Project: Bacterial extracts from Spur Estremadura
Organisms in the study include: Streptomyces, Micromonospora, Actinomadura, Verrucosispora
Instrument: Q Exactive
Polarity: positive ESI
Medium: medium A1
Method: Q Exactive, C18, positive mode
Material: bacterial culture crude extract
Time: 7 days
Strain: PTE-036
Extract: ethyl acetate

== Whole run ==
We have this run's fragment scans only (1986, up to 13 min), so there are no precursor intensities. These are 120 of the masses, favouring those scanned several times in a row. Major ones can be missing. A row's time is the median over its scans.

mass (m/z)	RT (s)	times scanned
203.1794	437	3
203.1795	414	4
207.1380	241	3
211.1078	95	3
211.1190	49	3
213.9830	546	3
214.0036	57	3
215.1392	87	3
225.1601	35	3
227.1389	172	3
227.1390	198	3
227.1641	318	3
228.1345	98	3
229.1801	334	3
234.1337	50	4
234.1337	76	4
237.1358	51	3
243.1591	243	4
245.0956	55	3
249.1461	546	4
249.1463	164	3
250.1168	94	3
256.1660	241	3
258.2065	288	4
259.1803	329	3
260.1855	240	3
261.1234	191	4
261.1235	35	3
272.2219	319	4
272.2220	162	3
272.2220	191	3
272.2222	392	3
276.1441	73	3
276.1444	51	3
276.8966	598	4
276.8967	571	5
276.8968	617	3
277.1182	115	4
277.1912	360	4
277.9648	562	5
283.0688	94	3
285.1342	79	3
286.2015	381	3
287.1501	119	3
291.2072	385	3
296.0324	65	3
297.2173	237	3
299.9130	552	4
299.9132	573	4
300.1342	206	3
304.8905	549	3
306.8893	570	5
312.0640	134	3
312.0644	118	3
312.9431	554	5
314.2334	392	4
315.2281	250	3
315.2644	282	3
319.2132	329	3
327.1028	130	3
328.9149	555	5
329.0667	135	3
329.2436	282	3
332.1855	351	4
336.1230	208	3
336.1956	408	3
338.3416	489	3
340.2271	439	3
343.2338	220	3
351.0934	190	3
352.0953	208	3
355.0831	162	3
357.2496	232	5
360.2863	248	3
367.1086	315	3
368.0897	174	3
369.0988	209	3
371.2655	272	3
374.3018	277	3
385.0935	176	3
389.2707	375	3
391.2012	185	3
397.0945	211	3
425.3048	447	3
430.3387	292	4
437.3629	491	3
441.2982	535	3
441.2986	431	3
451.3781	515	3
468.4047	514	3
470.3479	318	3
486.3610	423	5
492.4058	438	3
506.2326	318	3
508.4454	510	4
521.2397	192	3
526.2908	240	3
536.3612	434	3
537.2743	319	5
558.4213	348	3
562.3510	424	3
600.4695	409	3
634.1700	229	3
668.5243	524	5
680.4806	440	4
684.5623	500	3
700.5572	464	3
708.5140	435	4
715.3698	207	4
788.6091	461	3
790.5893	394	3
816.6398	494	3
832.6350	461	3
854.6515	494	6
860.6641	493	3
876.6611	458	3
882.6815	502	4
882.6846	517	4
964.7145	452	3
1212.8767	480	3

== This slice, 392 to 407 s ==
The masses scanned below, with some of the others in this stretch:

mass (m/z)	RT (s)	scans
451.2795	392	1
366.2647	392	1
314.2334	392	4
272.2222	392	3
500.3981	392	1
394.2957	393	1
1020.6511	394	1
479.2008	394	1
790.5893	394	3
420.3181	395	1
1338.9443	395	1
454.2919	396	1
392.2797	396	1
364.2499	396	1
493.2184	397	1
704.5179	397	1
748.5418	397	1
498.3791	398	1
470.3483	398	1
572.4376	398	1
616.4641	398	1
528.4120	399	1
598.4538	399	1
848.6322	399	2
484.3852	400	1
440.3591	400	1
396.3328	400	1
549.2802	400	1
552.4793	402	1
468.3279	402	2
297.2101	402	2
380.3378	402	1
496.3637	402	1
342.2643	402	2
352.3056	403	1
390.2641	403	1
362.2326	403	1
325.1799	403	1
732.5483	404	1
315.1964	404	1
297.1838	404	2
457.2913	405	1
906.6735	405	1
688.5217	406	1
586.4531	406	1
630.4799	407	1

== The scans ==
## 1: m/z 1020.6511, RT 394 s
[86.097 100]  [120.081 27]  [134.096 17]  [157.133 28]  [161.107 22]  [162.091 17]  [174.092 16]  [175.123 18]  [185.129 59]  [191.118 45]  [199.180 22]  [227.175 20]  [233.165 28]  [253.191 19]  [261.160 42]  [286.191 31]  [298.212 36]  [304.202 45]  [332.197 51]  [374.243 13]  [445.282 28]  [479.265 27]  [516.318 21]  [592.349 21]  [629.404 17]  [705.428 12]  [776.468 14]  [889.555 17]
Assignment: Fragments with one fitting formula: 161.107 C10H13N2+, 157.133 C8H17N2O+, 134.096 C9H12N+, 120.081 C8H10N+, 86.097 C5H12N+. Commonly read as 120.081 (phenylalanine immonium), 86.097 (leucine or isoleucine immonium), though other structures fit.

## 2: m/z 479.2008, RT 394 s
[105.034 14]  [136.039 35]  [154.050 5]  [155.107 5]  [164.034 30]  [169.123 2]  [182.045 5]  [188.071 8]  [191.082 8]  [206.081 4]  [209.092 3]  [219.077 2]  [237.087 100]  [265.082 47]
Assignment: Assigned product ions: 265.082 C12H13N2O5+, 237.087 C11H13N2O4+. Tentatively Antimycin A6a, CCC1C(=O)OC(C)C(NC(=O)c2cccc(NC=O)c2O)C(=O)OC(C)C1OC(=O)C(C)C or a related isomer (C23H30N2O9, [M+H]+). Confidence 0.52. Likely class: Benzene and substituted derivatives.
Possible structures for C23H30N2O9 [M+H]+ (probability): Antimycin A6a, CCC1C(=O)OC(C)C(NC(=O)c2cccc(NC=O)c2O)C(=O)OC(C)C1OC(=O)C(C)C: 0.19; CCCC(=O)OC1C(C)OC(=O)C(NC(=O)c2cccc(NC=O)c2O)C(C)OC(=O)C1CC: 0.10; CC(C)CC(=O)OC1C(C)OC(=O)C(NC(=O)c2cccc(NC=O)c2O)C(C)OC(=O)C1C: 0.04; CCC1C(=O)OC(C)C(NC(=O)c2cccc(NC=O)c2O)C(=O)OC(C)C1CCCC(=O)O: 0.04; CCCCC1C(=O)OC(C)C(NC(=O)c2cccc(NC=O)c2O)C(=O)OC(C)C1OC(C)=O: 0.03; none of these: 0.60

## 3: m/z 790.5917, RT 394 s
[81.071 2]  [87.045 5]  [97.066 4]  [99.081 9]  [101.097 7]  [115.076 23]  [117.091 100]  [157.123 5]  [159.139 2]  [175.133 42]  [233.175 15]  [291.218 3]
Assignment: Peaks explained: 233.175 C12H25O4+, 175.133 C9H19O3+, 117.091 C6H13O2+, 115.076 C6H11O2+, 101.097 C6H13O+, 99.081 C6H11O+. Likely CC(O)COC(C)COC(C)COC(C)COC(C)COC(C)COC(C)COC(C)COC(C)COC(C)COC(C)COC(C)COC(C)CO (C39H80O14, [M+NH4]+). Confidence 0.76. Likely class: Organooxygen compounds.
Possible structures for C39H80O14 [M+NH4]+ (probability): CC(O)COC(C)COC(C)COC(C)COC(C)COC(C)COC(C)COC(C)COC(C)COC(C)COC(C)COC(C)COC(C)CO: 0.76; none of these: 0.24

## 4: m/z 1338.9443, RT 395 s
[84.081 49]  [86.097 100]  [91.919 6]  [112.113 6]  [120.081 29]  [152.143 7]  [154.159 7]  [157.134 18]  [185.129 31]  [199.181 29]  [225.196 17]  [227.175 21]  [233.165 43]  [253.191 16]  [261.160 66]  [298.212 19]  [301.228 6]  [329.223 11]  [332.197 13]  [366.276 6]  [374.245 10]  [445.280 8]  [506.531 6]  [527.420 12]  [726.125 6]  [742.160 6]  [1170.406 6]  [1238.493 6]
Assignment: Fragments with one fitting formula: 157.134 C8H17N2O+, 152.143 C10H18N+, 120.081 C8H10N+, 86.097 C5H12N+, 84.081 C5H10N+. Commonly read as 120.081 (phenylalanine immonium), 86.097 (leucine or isoleucine immonium), 84.081 (lysine or pipecolate immonium), though other structures fit.

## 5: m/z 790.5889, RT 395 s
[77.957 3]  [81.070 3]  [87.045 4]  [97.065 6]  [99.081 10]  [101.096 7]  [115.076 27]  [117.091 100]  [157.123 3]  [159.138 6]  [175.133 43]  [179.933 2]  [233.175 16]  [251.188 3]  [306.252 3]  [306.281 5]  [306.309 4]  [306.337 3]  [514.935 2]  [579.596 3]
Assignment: Assigned ions: 233.175 C12H25O4+, 175.133 C9H19O3+, 117.091 C6H13O2+, 115.076 C6H11O2+. Likely CC(O)COC(C)COC(C)COC(C)COC(C)COC(C)COC(C)COC(C)COC(C)COC(C)COC(C)COC(C)COC(C)CO (C39H80O14, [M+NH4]+). Confidence 0.75. Likely class: Organooxygen compounds.
Possible structures for C39H80O14 [M+NH4]+ (probability): CC(O)COC(C)COC(C)COC(C)COC(C)COC(C)COC(C)COC(C)COC(C)COC(C)COC(C)COC(C)COC(C)CO: 0.75; none of these: 0.25

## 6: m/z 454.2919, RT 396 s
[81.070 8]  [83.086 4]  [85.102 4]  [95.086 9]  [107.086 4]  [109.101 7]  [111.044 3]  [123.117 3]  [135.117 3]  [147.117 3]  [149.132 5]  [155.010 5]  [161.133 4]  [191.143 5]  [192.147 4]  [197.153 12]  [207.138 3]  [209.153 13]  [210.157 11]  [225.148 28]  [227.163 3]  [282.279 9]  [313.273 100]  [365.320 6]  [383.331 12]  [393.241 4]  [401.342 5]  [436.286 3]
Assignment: Fragment formulas: 313.273 C19H37O3+, 225.148 C13H21O3+, 209.153 C13H21O2+. Fragments are those of a lysophosphatidylethanolamine. Mass fits LPE 16:0, C21H44NO7P, as [M+H]+. The spectrum gives chain length, not branching or attachment site.

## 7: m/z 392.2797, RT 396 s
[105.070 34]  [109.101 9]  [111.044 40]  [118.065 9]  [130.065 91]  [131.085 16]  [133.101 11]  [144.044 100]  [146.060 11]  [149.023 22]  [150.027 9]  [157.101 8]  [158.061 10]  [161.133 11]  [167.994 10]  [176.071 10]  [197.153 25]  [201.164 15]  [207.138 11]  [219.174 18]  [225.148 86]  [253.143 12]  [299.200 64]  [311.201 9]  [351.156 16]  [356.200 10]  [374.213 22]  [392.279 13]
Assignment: Assigned product ions: 225.148 C13H21O3+, 144.044 C9H6NO+, 130.065 C9H8N+. Ion formula probably C23H38NO4+. Confidence 0.63.

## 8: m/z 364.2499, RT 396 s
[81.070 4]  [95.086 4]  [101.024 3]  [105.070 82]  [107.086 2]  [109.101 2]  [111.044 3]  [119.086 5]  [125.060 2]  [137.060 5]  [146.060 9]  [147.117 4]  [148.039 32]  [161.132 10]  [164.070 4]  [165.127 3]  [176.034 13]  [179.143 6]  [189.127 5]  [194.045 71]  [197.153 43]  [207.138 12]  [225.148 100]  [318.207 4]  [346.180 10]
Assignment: Fragments with one fitting formula: 161.132 C12H17+, 105.070 C8H9+.

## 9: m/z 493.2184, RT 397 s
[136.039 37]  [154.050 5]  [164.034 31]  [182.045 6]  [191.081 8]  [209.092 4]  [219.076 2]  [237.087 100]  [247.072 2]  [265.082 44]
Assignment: Composition C24H33N2O9+; not identified further. Confidence 0.99. Likely class: Benzene and substituted derivatives.

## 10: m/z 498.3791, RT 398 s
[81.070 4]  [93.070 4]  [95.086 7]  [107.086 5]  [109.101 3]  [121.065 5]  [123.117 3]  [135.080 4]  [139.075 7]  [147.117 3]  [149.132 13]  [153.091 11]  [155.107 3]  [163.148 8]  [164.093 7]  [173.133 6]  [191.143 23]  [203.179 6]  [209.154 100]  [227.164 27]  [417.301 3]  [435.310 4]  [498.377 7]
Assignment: Peaks explained: 227.164 C13H23O3+, 209.154 C13H21O2+, 191.143 C13H19O+, 163.148 C12H19+, 153.091 C9H13O2+, 149.132 C11H17+. Likely formula C28H48O6 ([M+NH4]+, ion C28H52NO6+). Confidence 0.88.

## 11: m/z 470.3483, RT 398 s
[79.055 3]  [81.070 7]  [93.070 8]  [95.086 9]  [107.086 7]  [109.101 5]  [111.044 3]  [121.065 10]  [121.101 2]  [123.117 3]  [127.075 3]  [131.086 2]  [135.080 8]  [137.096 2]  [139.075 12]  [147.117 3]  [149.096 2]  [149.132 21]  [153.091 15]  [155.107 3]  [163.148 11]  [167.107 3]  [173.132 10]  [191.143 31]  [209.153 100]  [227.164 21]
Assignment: Peaks explained: 227.164 C13H23O3+, 209.153 C13H21O2+, 191.143 C13H19O+, 149.132 C11H17+. Likely formula C26H44O6 ([M+NH4]+, ion C26H48NO6+). Confidence 0.95.

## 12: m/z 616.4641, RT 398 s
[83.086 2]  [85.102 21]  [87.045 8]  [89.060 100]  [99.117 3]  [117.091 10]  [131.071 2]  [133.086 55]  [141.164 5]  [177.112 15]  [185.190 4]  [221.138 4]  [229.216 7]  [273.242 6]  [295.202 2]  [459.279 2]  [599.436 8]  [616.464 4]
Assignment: Peaks explained: 599.436 C30H63O11+, 177.112 C8H17O4+, 133.086 C6H13O3+, 117.091 C6H13O2+, 89.060 C4H9O2+, 85.102 C6H13+. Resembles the [M+NH4]+ spectrum of Polidocanol (CCCCCCCCCCCCOCCOCCOCCOCCOCCOCCOCCOCCOCCO, m/z 600.4681); the precursor differs by +O. So [M+NH4]+ of C30H62O11. Likely change: an extra oxygen (hydroxylated or oxidized form). The formula is firmer than the structure.

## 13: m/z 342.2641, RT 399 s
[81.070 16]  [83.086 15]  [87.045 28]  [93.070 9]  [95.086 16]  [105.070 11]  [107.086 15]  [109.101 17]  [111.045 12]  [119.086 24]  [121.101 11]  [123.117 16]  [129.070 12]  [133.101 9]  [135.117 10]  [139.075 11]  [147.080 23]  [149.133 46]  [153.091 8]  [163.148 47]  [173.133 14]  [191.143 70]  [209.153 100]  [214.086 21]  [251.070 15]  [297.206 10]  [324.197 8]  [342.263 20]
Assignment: Peaks explained: 209.153 C13H21O2+, 163.148 C12H19+, 149.133 C11H17+, 87.045 C4H7O2+. Ion formula probably C19H36NO4+. Confidence 0.75.

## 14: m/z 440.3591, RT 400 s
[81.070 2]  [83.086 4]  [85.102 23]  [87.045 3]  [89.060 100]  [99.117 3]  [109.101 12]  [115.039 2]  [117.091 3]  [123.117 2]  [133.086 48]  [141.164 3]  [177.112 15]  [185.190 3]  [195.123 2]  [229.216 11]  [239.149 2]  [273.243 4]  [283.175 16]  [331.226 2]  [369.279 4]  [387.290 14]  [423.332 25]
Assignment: Fragments: 423.332 C22H47O7+, 133.086 C6H13O3+, 89.060 C4H9O2+. Likely formula C22H46O7 ([M+NH4]+, ion C22H50NO7+). Confidence 0.97. Likely class: Organooxygen compounds.
Possible structures for C22H46O7 [M+NH4]+ (probability): CCCCCCCCCCOCCOCCOCCOCCOCCOCCO: 0.45; CC(C)CCCCCCCOCCOCCOCCOCCOCCOCCO: 0.06; none of these: 0.49

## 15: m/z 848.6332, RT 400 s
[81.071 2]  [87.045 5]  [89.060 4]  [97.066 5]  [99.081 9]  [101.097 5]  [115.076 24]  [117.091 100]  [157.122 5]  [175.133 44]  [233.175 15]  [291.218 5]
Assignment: Likely CC(O)COC(C)COC(C)COC(C)COC(C)COC(C)COC(C)COC(C)COC(C)COC(C)COC(C)COC(C)COC(C)COC(C)CO (C42H86O15, [M+NH4]+). Confidence 0.78. Likely class: Organooxygen compounds.
Possible structures for C42H86O15 [M+NH4]+ (probability): CC(O)COC(C)COC(C)COC(C)COC(C)COC(C)COC(C)COC(C)COC(C)COC(C)COC(C)COC(C)COC(C)COC(C)CO: 0.78; none of these: 0.22

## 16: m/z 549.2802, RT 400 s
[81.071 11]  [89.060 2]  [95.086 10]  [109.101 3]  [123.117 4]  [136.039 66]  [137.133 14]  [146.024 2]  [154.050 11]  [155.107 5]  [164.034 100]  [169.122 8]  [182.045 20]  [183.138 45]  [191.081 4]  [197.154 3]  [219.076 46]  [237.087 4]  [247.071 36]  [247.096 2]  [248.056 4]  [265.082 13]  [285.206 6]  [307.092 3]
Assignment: Assigned product ions: 219.076 C11H11N2O3+, 164.034 C8H6NO3+, 136.039 C7H6NO2+. [M+H]+, C28H40N2O9, CCCCCCC1C(=O)OC(C)C(NC(=O)c2cccc(NC=O)c2O)C(=O)OC(C)C1OC(=O)CC(C)C, Antimycin A [level 2]. Compound class: Organic acids and derivatives > Carboxylic acids and derivatives.

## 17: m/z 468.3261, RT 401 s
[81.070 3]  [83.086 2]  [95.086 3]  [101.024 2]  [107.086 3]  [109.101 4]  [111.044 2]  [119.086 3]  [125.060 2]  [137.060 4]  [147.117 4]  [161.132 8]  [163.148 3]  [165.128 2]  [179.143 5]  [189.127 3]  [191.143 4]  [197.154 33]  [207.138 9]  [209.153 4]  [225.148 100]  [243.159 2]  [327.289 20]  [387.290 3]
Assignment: Tentative formulas, best first: C25H46N3O3S+, score 0.13. Fragments with one fitting formula: 161.132 C12H17+.

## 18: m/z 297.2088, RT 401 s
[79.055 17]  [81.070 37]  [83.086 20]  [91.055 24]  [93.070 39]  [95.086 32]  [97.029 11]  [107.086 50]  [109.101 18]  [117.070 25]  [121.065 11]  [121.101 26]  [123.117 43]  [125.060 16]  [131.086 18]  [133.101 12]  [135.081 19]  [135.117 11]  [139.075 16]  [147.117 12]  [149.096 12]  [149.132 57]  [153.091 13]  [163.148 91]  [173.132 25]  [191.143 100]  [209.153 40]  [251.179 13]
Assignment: Fragments with one fitting formula: 163.148 C12H19+, 149.132 C11H17+, 123.117 C9H15+, 107.086 C8H11+, 93.070 C7H9+.

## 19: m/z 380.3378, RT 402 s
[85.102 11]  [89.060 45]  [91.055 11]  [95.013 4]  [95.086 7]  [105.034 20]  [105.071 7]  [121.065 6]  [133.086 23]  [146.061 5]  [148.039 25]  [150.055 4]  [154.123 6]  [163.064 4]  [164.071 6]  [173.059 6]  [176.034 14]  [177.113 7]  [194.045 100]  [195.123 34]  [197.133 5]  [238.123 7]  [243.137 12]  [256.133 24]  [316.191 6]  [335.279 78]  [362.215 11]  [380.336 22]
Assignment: Fragments with one fitting formula: 154.123 C9H16NO+, 133.086 C6H13O3+, 121.065 C8H9O+, 105.071 C8H9+, 89.060 C4H9O2+. Commonly read as 133.086 (polyethylene glycol unit), 89.060 (polyethylene glycol unit), though other structures fit.

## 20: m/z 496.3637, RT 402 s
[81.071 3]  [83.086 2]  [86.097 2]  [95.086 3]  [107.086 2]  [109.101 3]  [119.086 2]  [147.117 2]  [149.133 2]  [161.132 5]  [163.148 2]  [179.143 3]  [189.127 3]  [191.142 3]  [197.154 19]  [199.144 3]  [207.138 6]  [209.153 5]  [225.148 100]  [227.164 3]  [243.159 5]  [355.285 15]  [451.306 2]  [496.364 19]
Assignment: Assigned product ions: 225.148 C13H21O3+, 197.154 C12H21O2+. Ion formula probably C28H50NO6+. Confidence 0.52.

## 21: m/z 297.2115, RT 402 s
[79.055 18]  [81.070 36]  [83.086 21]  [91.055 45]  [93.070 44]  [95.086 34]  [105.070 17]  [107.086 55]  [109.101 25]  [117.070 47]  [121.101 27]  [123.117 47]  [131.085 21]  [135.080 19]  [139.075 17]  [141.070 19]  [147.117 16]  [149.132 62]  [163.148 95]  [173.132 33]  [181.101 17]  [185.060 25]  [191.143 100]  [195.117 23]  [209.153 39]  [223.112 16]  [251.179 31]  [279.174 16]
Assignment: Fragments with one fitting formula: 107.086 C8H11+, 95.086 C7H11+, 93.070 C7H9+, 91.055 C7H7+, 81.070 C6H9+. Commonly read as 91.055 (benzyl or tropylium), though other structures fit.

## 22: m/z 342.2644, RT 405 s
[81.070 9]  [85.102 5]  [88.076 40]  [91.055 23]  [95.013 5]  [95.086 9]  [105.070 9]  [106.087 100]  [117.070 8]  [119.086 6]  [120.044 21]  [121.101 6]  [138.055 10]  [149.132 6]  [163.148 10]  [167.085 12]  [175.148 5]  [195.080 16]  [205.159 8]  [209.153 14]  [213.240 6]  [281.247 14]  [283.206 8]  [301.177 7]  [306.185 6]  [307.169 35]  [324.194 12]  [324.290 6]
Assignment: Assigned ions: 120.044 C7H6NO+, 106.087 C4H12NO2+, 91.055 C7H7+, 88.076 C4H10NO+. Ion formula probably C19H36NO4+. Confidence 0.57.

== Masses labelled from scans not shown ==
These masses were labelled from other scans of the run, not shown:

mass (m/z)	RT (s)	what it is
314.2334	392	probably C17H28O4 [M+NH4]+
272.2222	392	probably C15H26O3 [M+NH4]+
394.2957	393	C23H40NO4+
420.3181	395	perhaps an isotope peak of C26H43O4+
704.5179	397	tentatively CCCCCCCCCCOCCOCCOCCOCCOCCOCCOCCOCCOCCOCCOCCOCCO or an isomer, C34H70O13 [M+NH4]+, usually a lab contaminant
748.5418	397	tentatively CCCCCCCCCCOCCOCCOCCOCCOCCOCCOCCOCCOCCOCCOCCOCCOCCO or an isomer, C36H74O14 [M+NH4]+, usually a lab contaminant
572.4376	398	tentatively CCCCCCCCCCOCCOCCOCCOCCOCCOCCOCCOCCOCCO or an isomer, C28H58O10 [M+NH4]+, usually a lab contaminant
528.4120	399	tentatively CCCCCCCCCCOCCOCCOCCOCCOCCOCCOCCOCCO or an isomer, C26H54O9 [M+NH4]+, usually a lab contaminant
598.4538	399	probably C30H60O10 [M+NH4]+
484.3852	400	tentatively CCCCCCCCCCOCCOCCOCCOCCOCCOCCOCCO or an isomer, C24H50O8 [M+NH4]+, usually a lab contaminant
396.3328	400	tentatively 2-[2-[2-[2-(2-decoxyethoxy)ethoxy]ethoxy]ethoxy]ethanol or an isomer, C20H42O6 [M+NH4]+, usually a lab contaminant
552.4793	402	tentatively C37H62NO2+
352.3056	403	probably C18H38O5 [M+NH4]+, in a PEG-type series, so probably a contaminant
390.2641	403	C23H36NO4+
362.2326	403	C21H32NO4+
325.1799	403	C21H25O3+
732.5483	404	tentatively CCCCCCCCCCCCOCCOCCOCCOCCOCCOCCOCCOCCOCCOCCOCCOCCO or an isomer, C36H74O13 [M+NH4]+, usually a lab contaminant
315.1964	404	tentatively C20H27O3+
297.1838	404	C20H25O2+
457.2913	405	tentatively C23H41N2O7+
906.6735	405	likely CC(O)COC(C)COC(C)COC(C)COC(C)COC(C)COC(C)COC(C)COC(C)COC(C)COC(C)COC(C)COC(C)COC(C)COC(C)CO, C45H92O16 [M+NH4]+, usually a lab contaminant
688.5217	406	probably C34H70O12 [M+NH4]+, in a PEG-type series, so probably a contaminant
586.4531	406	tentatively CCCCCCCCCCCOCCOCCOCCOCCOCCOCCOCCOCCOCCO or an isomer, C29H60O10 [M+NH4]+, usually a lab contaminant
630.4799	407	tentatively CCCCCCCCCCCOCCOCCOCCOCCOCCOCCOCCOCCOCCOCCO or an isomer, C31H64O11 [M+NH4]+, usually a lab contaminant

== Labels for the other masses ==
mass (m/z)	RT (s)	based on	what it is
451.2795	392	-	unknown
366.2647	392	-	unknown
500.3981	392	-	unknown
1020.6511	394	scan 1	unknown
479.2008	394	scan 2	tentatively Antimycin A6a or an isomer, C23H30N2O9 [M+H]+
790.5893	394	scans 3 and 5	likely CC(O)COC(C)COC(C)COC(C)COC(C)COC(C)COC(C)COC(C)COC(C)COC(C)COC(C)COC(C)COC(C)CO, C39H80O14 [M+NH4]+, usually a lab contaminant
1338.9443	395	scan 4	unknown
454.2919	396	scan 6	LPE 16:0, C21H44NO7P [M+H]+
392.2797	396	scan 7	tentatively C23H38NO4+
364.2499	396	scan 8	unknown
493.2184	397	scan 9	C24H33N2O9+
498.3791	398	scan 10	probably C28H48O6 [M+NH4]+
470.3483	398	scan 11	probably C26H44O6 [M+NH4]+
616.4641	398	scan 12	probably C30H62O11 [M+NH4]+, in a PEG-type series, so probably a contaminant
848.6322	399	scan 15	likely CC(O)COC(C)COC(C)COC(C)COC(C)COC(C)COC(C)COC(C)COC(C)COC(C)COC(C)COC(C)COC(C)COC(C)CO, C42H86O15 [M+NH4]+, usually a lab contaminant
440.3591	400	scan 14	probably C22H46O7 [M+NH4]+, in a PEG-type series, so probably a contaminant
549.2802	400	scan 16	putatively Antimycin A, C28H40N2O9 [M+H]+
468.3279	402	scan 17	unknown
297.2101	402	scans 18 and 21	unknown
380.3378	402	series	probably an ethoxylated polymer, one of a series 44.026 Da apart in neutral mass
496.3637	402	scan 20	tentatively C28H50NO6+
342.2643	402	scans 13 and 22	tentatively C19H36NO4+